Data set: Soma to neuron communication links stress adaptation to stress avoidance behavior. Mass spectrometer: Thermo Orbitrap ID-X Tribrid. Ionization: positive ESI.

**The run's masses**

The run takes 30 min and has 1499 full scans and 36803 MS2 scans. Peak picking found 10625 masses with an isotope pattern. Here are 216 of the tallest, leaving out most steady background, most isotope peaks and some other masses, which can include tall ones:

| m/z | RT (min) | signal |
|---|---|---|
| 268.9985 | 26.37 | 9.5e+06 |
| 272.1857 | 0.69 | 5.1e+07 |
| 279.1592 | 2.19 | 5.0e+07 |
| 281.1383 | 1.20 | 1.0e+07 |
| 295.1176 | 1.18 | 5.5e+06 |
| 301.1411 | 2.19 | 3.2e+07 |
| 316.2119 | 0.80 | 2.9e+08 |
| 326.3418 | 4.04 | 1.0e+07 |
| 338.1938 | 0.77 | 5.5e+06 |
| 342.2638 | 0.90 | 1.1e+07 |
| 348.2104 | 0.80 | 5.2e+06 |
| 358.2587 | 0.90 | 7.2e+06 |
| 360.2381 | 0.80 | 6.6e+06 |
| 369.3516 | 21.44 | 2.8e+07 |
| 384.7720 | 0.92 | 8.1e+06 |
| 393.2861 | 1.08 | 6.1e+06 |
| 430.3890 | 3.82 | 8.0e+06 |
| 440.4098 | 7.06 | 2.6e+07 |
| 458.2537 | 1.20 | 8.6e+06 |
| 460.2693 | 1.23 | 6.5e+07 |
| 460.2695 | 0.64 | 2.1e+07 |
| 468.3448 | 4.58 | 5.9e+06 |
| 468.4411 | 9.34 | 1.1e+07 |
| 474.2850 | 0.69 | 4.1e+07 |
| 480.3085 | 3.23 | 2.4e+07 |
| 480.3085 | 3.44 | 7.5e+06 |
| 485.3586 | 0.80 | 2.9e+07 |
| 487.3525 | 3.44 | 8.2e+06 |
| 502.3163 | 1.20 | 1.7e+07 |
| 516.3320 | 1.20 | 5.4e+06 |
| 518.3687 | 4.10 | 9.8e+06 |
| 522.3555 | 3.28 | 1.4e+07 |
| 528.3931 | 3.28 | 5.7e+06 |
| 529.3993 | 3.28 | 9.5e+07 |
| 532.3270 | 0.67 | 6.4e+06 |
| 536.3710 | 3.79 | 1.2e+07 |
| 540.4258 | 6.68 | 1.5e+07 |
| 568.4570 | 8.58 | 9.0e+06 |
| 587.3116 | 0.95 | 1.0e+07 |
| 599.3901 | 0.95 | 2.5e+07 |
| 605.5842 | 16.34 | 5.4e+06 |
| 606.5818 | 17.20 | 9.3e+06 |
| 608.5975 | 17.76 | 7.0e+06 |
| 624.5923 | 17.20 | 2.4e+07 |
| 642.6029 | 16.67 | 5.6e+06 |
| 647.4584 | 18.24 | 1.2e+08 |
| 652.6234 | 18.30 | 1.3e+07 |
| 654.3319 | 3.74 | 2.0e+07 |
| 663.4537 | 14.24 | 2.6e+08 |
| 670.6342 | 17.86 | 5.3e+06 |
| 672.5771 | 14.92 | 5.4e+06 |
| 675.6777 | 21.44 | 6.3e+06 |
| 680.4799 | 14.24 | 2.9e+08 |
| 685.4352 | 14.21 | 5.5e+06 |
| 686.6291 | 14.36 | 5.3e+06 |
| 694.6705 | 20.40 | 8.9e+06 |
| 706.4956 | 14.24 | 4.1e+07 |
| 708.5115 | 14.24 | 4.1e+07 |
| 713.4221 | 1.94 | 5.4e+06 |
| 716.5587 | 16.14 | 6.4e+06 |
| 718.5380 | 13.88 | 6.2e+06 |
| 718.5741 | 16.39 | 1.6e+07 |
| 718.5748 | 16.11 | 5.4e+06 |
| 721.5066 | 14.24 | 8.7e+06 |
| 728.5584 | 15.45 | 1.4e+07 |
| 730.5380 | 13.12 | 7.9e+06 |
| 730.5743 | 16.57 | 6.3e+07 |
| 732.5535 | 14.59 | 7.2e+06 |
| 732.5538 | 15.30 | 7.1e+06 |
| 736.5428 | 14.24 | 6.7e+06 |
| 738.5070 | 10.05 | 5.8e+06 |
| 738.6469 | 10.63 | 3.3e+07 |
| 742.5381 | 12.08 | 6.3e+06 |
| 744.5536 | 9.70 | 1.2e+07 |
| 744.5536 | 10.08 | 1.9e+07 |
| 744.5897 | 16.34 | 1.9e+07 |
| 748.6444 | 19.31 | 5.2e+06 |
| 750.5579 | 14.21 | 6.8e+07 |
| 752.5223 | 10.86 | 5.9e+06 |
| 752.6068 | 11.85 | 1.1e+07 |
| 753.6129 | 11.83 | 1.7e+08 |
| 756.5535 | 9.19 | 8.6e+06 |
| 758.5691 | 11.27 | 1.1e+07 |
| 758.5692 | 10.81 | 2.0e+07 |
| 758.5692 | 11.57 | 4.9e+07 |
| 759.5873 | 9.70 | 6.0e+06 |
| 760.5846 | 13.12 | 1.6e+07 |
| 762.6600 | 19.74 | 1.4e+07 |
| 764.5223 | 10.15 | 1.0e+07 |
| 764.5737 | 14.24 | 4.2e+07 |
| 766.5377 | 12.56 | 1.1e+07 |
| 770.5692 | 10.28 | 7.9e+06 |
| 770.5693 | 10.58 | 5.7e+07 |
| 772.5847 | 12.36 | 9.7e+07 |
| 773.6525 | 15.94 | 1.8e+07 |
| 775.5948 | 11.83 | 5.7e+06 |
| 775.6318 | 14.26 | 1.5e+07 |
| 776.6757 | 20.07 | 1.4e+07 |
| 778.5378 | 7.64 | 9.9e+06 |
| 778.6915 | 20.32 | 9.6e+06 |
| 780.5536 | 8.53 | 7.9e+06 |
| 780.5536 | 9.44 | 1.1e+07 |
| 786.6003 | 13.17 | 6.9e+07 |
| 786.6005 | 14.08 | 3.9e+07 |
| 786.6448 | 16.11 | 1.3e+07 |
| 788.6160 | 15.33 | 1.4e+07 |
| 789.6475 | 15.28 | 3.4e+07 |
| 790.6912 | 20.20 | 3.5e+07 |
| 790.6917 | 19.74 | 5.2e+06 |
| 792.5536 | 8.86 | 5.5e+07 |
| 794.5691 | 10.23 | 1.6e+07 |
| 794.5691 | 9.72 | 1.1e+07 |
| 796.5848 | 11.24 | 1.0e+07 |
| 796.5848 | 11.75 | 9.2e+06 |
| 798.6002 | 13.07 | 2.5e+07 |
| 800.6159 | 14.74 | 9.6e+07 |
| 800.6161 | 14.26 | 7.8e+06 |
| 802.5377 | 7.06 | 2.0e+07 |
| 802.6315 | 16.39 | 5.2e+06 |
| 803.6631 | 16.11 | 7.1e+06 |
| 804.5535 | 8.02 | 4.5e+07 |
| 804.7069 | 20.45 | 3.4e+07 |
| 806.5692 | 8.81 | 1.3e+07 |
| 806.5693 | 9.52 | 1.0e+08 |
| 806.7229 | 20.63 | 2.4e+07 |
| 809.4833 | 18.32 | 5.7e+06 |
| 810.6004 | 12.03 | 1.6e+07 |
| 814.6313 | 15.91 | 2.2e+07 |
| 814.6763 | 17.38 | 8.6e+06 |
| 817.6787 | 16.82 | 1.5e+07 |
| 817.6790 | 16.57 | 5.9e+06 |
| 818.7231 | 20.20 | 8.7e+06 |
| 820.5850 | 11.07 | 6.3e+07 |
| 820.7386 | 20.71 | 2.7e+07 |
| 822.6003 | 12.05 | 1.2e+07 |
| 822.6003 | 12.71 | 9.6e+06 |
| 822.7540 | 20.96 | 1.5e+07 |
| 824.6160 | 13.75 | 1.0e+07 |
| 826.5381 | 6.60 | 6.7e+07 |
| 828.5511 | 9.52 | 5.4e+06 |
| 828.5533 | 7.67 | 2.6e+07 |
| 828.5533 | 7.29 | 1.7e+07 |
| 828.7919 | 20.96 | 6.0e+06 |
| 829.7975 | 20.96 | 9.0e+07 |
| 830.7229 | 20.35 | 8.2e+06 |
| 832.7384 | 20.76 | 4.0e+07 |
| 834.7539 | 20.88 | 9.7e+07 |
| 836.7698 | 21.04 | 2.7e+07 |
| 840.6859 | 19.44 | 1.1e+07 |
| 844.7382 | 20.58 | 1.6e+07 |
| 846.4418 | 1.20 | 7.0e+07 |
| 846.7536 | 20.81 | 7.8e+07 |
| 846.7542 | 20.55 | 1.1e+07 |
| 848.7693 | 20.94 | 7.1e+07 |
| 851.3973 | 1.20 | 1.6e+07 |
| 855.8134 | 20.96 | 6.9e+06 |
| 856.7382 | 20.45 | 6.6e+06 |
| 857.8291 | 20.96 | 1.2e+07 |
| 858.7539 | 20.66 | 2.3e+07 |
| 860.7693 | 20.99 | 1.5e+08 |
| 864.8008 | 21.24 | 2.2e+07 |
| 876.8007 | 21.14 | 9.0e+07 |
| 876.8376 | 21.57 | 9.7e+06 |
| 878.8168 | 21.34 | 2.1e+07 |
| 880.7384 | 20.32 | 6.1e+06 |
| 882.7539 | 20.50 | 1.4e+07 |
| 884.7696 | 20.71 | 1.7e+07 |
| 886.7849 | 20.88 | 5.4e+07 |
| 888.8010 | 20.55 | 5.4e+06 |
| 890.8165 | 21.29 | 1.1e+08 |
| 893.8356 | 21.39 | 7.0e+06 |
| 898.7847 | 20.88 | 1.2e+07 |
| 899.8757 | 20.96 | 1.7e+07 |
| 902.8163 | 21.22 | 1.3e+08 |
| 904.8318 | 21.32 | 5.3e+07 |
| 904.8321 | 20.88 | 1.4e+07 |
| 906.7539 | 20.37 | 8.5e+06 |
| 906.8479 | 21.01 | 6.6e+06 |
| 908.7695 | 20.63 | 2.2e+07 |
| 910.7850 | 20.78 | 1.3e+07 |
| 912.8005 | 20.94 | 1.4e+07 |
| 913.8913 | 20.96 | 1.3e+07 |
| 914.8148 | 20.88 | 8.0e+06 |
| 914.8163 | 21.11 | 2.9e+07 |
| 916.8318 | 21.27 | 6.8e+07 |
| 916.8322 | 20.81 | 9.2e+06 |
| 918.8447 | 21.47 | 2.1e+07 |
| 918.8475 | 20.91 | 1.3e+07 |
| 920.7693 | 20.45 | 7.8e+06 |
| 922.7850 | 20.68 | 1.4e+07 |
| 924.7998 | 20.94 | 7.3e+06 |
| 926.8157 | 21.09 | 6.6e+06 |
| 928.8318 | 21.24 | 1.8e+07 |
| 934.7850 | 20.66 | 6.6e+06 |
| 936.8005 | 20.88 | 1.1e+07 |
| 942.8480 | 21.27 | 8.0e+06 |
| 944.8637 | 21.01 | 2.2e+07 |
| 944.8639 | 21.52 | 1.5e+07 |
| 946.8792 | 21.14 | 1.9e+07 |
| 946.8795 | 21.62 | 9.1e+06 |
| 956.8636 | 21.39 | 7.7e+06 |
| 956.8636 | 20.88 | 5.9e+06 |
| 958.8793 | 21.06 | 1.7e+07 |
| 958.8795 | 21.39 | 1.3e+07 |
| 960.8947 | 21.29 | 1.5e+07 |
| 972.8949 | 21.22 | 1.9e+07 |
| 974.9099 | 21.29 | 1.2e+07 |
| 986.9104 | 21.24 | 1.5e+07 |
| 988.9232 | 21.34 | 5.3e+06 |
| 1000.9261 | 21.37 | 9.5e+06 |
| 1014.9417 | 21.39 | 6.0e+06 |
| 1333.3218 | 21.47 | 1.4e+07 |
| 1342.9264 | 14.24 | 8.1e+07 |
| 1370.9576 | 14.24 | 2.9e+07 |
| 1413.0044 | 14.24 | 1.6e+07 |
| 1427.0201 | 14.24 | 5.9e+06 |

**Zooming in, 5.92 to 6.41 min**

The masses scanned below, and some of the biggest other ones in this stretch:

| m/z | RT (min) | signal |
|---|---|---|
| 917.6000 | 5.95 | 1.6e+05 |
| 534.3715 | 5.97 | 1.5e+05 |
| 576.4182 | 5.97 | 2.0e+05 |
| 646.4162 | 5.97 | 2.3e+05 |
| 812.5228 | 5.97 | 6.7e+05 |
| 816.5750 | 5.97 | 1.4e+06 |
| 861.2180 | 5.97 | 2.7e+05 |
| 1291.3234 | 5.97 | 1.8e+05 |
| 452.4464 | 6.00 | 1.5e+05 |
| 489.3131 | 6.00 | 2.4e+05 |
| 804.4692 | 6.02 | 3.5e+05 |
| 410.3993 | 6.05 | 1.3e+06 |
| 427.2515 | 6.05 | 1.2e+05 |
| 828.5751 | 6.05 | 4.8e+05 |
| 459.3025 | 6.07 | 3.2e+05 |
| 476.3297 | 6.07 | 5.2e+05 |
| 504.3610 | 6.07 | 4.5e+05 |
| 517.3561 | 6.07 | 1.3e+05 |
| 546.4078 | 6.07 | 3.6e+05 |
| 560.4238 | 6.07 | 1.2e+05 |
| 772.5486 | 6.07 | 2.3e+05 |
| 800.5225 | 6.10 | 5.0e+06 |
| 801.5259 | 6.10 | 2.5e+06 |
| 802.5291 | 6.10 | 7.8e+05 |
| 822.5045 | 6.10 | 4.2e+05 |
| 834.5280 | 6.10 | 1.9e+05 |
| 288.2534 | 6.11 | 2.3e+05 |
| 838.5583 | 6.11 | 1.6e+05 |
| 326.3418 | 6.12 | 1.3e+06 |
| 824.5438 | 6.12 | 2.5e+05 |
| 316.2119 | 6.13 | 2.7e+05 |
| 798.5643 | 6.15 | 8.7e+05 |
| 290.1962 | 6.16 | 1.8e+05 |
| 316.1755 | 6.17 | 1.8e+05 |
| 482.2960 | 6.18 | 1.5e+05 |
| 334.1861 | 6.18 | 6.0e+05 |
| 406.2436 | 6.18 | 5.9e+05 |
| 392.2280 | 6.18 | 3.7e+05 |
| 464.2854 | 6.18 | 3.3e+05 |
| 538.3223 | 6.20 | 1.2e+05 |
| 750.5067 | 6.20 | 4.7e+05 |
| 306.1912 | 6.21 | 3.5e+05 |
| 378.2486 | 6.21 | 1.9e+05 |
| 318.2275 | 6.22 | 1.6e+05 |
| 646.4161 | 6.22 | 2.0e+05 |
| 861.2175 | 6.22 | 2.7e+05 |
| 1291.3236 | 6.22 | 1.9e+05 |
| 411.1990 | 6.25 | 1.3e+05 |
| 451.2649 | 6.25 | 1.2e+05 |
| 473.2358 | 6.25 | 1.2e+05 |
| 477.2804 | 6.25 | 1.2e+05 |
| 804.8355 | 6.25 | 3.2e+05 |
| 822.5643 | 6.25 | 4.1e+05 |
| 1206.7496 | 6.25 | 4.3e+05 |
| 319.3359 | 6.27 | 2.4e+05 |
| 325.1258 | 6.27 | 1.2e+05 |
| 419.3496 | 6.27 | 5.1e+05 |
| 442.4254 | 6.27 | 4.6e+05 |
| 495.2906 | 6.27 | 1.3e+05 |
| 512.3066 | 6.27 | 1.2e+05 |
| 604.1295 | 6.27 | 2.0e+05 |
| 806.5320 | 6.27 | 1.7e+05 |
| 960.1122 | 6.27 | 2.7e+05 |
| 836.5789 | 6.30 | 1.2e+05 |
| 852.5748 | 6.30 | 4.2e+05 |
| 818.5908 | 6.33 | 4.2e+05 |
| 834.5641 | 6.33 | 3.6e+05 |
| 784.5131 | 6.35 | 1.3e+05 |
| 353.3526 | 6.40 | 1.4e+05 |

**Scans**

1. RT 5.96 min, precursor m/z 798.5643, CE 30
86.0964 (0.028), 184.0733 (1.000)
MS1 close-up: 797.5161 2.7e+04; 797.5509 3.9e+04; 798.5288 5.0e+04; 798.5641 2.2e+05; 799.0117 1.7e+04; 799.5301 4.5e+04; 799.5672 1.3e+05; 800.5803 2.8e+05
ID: Lipid PC 36:4;O (C44H80NO9P, [M+H]+); chains and positions are not fixed. Confidence 0.98.
Fragment ions: 184.0733 C5H15NO4P+

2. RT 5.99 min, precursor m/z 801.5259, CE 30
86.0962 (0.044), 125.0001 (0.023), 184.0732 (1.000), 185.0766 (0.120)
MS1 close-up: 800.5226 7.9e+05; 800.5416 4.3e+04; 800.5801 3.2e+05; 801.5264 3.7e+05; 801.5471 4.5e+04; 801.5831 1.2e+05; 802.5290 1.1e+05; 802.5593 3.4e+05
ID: Probably PC 38:9, C46H74NO8P, as [M+H]+. The selected precursor is its M+1 isotope peak. Confidence 0.89.

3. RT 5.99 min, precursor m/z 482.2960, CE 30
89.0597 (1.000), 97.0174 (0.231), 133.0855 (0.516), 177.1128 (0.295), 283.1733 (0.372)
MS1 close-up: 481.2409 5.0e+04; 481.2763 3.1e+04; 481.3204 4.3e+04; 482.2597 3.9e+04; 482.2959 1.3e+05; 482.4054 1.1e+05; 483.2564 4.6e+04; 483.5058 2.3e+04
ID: Ion formula C22H44NO10+; adduct and structure open. Confidence 0.97.
Fragment ions: 177.1128 C8H17O4+ | 133.0855 C6H13O3+ | 89.0597 C4H9O2+

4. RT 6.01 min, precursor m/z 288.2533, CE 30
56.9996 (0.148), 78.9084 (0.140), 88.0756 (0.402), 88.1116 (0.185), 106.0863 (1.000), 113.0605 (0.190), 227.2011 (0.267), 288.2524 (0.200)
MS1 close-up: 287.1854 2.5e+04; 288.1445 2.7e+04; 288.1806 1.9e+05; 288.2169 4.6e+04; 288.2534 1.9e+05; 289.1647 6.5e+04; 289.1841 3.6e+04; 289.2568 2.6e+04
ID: Lauryl diethanolamide, CCCCCCCCCCCC(=O)N(CCO)CCO or a close isomer (C16H33NO3, [M+H]+). Confidence 0.96. Likely class: Fatty Acyls.
Fragment ions: 288.2524 C16H34NO3+ precursor | 227.2011 C14H27O2+ (loss of C2H7NO) | 113.0605 C6H9O2+ | 106.0863 C4H12NO2+ | 88.1116 C5H14N+ | 88.0756 C4H10NO+
Possible structures for C16H33NO3 [M+H]+ (probability): Lauryl diethanolamide, CCCCCCCCCCCC(=O)N(CCO)CCO: 0.15 | none of these: 0.85

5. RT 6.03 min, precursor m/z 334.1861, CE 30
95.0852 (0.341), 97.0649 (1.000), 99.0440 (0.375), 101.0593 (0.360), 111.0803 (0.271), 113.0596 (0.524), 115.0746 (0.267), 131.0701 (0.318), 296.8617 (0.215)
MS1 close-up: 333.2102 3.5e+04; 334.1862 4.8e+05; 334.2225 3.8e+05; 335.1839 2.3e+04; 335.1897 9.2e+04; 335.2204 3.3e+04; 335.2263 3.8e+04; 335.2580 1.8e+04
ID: Ion formula C15H28NO7+; adduct and structure open. Confidence 0.97.
Fragment ions: 131.0701 C6H11O3+ | 115.0746 C6H11O2+ | 113.0596 C6H9O2+ | 111.0803 C7H11O+ | 101.0593 C5H9O2+ | 99.0440 C5H7O2+ | 97.0649 C6H9O+ | 95.0852 C7H11+

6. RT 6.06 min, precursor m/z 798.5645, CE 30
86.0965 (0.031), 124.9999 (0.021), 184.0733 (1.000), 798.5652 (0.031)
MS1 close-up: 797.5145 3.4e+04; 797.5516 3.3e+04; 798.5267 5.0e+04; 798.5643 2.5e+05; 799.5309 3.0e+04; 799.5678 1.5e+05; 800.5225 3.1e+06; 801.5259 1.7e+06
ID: Lipid PC 36:4;O (C44H80NO9P, [M+H]+); chains and positions are not fixed. Confidence 0.98.
Fragment ions: 798.5652 C44H81NO9P+ precursor | 184.0733 C5H15NO4P+

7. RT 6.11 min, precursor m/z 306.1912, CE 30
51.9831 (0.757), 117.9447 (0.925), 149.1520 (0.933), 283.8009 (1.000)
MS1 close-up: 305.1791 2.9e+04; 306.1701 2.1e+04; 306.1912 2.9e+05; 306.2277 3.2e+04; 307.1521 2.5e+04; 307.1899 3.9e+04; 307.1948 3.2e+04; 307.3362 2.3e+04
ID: Tentative composition C14H28NO6+. A better scan would help confirm this. Much of the strong signal is not assigned to this ion.

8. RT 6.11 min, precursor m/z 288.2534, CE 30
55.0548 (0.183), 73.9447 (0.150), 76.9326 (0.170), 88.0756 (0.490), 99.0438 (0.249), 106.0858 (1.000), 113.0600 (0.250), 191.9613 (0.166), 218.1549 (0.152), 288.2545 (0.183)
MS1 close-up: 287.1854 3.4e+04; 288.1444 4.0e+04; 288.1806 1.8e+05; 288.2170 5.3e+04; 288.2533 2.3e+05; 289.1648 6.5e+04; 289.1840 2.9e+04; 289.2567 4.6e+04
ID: [M+H]+ of C16H33NO3; a weak lead is Lauryl diethanolamide, CCCCCCCCCCCC(=O)N(CCO)CCO or something close to it. Confidence 0.62. Likely class: Fatty Acyls. The spectrum may be mixed.
Fragment ions: 288.2545 C16H34NO3+ precursor | 113.0600 C6H9O2+ | 106.0858 C4H12NO2+ | 99.0438 C5H7O2+ | 88.0756 C4H10NO+ | 55.0548 C4H7+

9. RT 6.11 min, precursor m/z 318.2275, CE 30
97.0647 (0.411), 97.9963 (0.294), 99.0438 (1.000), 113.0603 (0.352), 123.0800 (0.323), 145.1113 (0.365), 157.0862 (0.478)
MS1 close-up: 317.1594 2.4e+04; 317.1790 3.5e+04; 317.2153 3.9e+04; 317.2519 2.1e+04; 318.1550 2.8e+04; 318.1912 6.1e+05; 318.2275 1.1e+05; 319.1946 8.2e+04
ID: Tentative composition C16H32NO5+. Confidence 0.83. The spectrum may be mixed.
Fragment ions: 157.0862 C8H13O3+ | 123.0800 C8H11O+ | 113.0603 C6H9O2+ | 99.0438 C5H7O2+ | 97.0647 C6H9O+

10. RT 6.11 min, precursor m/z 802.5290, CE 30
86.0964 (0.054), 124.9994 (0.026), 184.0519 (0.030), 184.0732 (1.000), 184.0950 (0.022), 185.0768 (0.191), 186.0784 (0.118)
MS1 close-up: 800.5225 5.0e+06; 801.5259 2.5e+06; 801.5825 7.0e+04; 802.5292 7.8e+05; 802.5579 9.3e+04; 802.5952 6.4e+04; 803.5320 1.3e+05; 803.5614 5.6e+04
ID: Probably PC 38:9, C46H74NO8P, as [M+H]+. The selected precursor is its M+2 isotope peak. Confidence 0.89.

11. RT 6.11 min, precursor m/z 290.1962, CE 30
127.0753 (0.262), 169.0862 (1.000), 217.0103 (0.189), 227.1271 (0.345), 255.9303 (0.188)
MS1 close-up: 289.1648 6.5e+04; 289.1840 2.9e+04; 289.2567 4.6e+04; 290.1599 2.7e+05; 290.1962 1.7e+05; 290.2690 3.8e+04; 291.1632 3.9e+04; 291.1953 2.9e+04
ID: Tentative composition C14H28NO5+. A better scan would help confirm this. Much of the strong signal is not assigned to this ion. The spectrum may be mixed.

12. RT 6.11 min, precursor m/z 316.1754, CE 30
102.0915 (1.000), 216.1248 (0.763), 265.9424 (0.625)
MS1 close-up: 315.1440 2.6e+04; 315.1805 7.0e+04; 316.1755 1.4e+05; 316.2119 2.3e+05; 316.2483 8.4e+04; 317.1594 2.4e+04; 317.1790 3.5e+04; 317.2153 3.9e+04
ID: Tentative composition C15H26NO6+. The spectrum may be mixed.

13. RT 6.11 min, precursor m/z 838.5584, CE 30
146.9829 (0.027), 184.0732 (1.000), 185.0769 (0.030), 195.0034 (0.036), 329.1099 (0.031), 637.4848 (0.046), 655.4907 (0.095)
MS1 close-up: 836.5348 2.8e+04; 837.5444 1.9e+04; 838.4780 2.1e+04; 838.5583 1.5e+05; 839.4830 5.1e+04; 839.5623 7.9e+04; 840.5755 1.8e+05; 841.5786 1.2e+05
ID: Tentative composition C44H82NNaO10P+. Another ion of the same compound would help confirm this. Confidence 0.86.

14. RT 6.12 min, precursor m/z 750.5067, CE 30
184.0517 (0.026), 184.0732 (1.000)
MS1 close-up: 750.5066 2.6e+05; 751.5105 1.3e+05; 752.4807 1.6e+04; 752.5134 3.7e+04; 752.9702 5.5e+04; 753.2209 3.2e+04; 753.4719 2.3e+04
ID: Fragments are those of a phosphatidylcholine. Mass fits PC 34:6, C42H72NO8P, as [M+H]+.
Fragment ions: 184.0732 C5H15NO4P+

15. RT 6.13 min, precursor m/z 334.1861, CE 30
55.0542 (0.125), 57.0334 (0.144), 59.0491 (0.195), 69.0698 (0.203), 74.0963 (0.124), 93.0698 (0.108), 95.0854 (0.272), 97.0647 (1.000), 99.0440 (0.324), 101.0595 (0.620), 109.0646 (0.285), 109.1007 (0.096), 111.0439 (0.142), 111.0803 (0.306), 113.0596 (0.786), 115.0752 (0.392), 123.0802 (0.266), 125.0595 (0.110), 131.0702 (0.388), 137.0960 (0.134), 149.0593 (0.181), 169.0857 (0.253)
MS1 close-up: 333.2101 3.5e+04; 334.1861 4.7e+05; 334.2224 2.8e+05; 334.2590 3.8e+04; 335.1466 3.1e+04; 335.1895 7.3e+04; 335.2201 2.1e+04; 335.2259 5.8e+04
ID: Ion formula C15H28NO7+; adduct and structure open. Confidence 0.98.
Fragment ions: 169.0857 C9H13O3+ | 149.0593 C9H9O2+ | 137.0960 C9H13O+ | 131.0702 C6H11O3+ | 125.0595 C7H9O2+ | 123.0802 C8H11O+ | 115.0752 C6H11O2+ | 113.0596 C6H9O2+ | 111.0803 C7H11O+ | 111.0439 C6H7O2+ | 109.1007 C8H13+ | 109.0646 C7H9O+ | 101.0595 C5H9O2+ | 99.0440 C5H7O2+ | 97.0647 C6H9O+ | 95.0854 C7H11+ | 93.0698 C7H9+ | 69.0698 C5H9+ | 59.0491 C3H7O+ | 57.0334 C3H5O+ | 55.0542 C4H7+

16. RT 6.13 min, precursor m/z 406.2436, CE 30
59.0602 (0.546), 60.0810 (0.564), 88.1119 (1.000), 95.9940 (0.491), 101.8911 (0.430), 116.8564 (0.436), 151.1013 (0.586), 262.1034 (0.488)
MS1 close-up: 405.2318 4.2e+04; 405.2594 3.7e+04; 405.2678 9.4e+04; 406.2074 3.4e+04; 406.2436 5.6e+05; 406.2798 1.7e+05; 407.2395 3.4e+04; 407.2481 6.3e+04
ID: Tentative composition C19H36NO8+. A better scan would help confirm this. Much of the strong signal is not assigned to this ion.

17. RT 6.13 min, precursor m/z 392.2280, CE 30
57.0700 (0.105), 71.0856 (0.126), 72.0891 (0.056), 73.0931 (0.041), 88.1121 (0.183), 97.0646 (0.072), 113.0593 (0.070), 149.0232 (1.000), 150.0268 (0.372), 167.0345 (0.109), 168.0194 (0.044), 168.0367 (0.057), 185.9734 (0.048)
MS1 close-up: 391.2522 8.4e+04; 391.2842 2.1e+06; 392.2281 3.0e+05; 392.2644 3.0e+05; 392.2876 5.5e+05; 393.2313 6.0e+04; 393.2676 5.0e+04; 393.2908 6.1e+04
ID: Tentative composition C18H34NO8+. Another ion of the same compound would help confirm this. Confidence 0.69. The spectrum may be mixed.
Fragment ions: 167.0345 C8H7O4+ | 149.0232 C8H5O3+ | 113.0593 C6H9O2+ | 97.0646 C6H9O+ | 88.1121 C5H14N+ | 71.0856 C5H11+ | 57.0700 C4H9+

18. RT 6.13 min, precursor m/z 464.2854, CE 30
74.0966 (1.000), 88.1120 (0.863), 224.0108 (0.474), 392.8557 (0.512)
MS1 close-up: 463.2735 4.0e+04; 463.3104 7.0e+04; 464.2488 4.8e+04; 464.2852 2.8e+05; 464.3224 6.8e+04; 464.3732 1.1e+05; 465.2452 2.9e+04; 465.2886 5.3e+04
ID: Tentative composition C22H42NO9+. Another ion of the same compound would help confirm this. Confidence 0.63.
Fragment ions: 88.1120 C5H14N+ | 74.0966 C4H12N+

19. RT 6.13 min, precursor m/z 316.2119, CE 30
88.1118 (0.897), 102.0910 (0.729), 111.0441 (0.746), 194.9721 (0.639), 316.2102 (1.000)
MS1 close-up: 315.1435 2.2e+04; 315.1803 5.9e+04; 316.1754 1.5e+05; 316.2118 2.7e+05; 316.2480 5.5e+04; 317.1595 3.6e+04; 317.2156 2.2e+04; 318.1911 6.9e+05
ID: Tentative composition C16H30NO5+. Confidence 0.77.
Fragment ions: 316.2102 C16H30NO5+ precursor | 111.0441 C6H7O2+ | 102.0910 C5H12NO+ | 88.1118 C5H14N+

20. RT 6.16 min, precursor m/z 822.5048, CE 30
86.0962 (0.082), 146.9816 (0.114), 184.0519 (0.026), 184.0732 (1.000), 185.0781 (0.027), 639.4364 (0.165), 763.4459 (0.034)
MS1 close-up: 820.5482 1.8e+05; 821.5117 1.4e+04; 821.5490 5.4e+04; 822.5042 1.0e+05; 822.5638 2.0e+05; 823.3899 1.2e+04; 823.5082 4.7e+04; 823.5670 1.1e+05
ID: Ion formula C46H74NNaO8P+; adduct and structure open. Confidence 0.98. Likely class: Glycerophospholipids.
Fragment ions: 146.9816 C2H5NaO4P+ | 86.0962 C5H12N+

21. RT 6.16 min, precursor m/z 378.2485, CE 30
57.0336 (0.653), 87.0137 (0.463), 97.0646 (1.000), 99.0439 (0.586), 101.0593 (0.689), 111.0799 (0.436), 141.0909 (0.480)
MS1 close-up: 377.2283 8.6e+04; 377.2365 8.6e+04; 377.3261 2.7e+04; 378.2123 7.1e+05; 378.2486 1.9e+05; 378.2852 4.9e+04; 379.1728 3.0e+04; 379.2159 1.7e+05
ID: Ion formula C18H36NO7+; adduct and structure open. Confidence 0.96.
Fragment ions: 141.0909 C8H13O2+ | 111.0799 C7H11O+ | 101.0593 C5H9O2+ | 99.0439 C5H7O2+ | 97.0646 C6H9O+ | 57.0336 C3H5O+

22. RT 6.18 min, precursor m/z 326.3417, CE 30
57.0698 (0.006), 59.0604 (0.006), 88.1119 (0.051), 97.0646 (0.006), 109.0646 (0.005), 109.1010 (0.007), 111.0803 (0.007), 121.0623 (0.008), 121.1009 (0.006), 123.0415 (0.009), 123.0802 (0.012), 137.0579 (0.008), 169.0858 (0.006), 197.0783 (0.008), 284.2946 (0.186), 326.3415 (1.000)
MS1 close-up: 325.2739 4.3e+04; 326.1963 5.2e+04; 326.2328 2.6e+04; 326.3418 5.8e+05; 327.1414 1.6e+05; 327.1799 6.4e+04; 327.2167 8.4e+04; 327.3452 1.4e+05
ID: Ion formula C21H44NO+; adduct and structure open. Confidence 0.96.
Fragment ions: 326.3415 C21H44NO+ precursor | 284.2946 C18H38NO+ (loss of C3H6) | 88.1119 C5H14N+

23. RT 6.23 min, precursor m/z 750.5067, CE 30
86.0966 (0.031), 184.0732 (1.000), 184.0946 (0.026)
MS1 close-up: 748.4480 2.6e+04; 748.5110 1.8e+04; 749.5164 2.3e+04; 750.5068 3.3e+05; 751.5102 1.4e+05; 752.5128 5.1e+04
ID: PC 34:6, C42H72NO8P, [M+H]+; phosphatidylcholine by its class-specific fragments. Only the total of carbons and double bonds is known.
Fragment ions: 184.0732 C5H15NO4P+

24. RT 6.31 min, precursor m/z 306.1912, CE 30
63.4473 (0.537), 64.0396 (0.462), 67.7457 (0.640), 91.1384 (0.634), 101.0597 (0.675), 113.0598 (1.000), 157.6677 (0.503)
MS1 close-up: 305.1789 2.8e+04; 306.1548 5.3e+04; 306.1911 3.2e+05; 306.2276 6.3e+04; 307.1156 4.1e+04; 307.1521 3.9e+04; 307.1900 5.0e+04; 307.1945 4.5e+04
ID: Ion formula C14H28NO6+; adduct and structure open. Much of the strong signal is not assigned to this ion.

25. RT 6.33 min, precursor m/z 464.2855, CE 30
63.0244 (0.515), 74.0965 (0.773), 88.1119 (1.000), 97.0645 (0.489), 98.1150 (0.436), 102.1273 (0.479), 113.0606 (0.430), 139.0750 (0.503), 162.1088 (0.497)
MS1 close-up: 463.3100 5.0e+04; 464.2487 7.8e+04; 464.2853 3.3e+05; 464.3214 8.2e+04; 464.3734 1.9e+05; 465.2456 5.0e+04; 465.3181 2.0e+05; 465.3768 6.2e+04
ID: Tentative composition C22H42NO9+. Another ion of the same compound would help confirm this. Confidence 0.59. The spectrum may be mixed.
Fragment ions: 139.0750 C8H11O2+ | 102.1273 C6H16N+ | 97.0645 C6H9O+ | 88.1119 C5H14N+ | 74.0965 C4H12N+

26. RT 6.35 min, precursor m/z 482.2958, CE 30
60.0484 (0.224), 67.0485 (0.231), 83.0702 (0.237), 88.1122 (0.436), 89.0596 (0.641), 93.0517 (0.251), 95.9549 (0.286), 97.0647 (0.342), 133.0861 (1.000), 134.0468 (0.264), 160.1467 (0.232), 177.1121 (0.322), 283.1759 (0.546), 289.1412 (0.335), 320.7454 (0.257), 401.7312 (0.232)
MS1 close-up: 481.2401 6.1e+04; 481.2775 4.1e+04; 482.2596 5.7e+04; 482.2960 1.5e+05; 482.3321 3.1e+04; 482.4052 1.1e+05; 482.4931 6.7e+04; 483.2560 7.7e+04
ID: Ion formula C22H44NO10+; adduct and structure open. A better scan would help confirm this. The spectrum may be mixed.

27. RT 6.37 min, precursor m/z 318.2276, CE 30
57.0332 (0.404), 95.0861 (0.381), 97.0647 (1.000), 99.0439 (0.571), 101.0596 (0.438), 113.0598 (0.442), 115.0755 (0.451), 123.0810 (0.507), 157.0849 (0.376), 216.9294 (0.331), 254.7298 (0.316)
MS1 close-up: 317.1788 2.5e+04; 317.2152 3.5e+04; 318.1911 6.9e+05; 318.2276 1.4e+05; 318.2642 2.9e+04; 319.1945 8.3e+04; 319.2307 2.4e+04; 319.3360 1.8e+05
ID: Tentative composition C16H32NO5+. Confidence 0.83. The spectrum may be mixed.
Fragment ions: 157.0849 C8H13O3+ | 123.0810 C8H11O+ | 115.0755 C6H11O2+ | 113.0598 C6H9O2+ | 101.0596 C5H9O2+ | 99.0439 C5H7O2+ | 97.0647 C6H9O+ | 95.0861 C7H11+ | 57.0332 C3H5O+

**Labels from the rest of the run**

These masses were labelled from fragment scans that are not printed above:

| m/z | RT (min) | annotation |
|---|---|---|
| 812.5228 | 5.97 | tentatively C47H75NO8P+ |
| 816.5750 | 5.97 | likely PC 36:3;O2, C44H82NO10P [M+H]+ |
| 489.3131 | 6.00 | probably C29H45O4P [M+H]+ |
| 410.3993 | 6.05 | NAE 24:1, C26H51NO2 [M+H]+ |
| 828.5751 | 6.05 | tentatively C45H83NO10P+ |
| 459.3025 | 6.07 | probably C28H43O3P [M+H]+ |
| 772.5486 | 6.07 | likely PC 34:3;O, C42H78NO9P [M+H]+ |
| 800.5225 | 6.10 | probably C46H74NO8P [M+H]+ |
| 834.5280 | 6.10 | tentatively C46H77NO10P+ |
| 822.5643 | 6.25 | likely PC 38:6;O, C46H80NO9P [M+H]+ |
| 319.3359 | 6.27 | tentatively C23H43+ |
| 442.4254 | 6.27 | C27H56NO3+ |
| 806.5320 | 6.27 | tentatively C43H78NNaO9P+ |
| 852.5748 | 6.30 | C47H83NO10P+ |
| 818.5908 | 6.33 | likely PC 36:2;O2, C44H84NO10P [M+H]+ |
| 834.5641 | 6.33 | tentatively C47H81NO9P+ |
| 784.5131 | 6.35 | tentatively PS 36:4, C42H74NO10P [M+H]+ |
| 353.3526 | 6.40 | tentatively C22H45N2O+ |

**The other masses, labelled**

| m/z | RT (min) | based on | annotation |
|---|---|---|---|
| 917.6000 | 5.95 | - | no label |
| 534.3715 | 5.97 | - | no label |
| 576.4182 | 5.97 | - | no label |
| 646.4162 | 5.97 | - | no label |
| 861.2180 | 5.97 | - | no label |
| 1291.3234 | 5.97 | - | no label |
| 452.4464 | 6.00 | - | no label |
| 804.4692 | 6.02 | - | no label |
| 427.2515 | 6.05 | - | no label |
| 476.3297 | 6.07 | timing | probably [M+NH4]+ of the molecule that gives 459.3025 (C28H43O3P) |
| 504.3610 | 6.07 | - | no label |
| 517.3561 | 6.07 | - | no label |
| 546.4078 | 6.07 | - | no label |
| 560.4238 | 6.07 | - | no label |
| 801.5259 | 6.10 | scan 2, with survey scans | probably an isotope peak of 800.5225 |
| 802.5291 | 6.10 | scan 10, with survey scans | probably an isotope peak of 800.5225 |
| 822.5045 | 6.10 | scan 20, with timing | probably [M+Na]+ of the molecule that gives 800.5225 (C46H74NO8P) |
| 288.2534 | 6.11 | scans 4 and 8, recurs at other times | Lauryl diethanolamide or an isomer, C16H33NO3 [M+H]+, usually a lab contaminant (perhaps background, or a peak's tail) |
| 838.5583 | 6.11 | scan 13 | tentatively C44H82NNaO10P+ |
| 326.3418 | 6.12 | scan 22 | C21H44NO+ |
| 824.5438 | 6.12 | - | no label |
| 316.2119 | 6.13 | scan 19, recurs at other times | tentatively C16H30NO5+ (perhaps background, or a peak's tail) |
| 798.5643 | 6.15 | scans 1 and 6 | PC 36:4;O, C44H80NO9P [M+H]+ |
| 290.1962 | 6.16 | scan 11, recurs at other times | tentatively C14H28NO5+ (the spectrum may be mixed) (perhaps background, or a peak's tail) |
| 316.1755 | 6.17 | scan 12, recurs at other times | tentatively C15H26NO6+ (the spectrum may be mixed) (perhaps background, or a peak's tail) |
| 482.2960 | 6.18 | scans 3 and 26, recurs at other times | C22H44NO10+ (perhaps background, or a peak's tail) |
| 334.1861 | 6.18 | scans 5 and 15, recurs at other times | C15H28NO7+ (perhaps background, or a peak's tail) |
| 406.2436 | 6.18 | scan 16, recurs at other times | tentatively C19H36NO8+ (the spectrum may be mixed) (perhaps background, or a peak's tail) |
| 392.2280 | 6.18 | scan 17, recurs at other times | tentatively C18H34NO8+ (the spectrum may be mixed) (perhaps background, or a peak's tail) |
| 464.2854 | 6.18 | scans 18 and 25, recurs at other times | tentatively C22H42NO9+ (perhaps background, or a peak's tail) |
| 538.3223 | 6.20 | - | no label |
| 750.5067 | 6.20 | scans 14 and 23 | PC 34:6, C42H72NO8P [M+H]+ |
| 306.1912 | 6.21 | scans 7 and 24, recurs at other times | tentatively C14H28NO6+ (the spectrum may be mixed) (perhaps background, or a peak's tail) |
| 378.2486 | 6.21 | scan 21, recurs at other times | C18H36NO7+ (perhaps background, or a peak's tail) |
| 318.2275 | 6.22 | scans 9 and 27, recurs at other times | tentatively C16H32NO5+ (the spectrum may be mixed) (perhaps background, or a peak's tail) |
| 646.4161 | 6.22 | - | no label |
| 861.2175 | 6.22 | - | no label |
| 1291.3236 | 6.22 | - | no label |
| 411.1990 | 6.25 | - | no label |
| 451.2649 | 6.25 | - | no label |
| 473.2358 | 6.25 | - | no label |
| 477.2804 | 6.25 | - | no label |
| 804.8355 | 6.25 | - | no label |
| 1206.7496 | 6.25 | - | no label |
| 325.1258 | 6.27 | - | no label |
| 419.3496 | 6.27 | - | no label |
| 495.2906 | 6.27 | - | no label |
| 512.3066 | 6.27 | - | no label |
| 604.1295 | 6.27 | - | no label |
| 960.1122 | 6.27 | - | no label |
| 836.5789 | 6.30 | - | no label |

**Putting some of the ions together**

- At 6.07 min, 2 masses probably come from one molecule, C28H43O3P: 459.3025 [M+H]+ and 476.3297 [M+NH4]+.
- At 6.10 min, 2 masses probably come from one molecule, C46H74NO8P: 800.5225 [M+H]+ and 822.5045 [M+Na]+.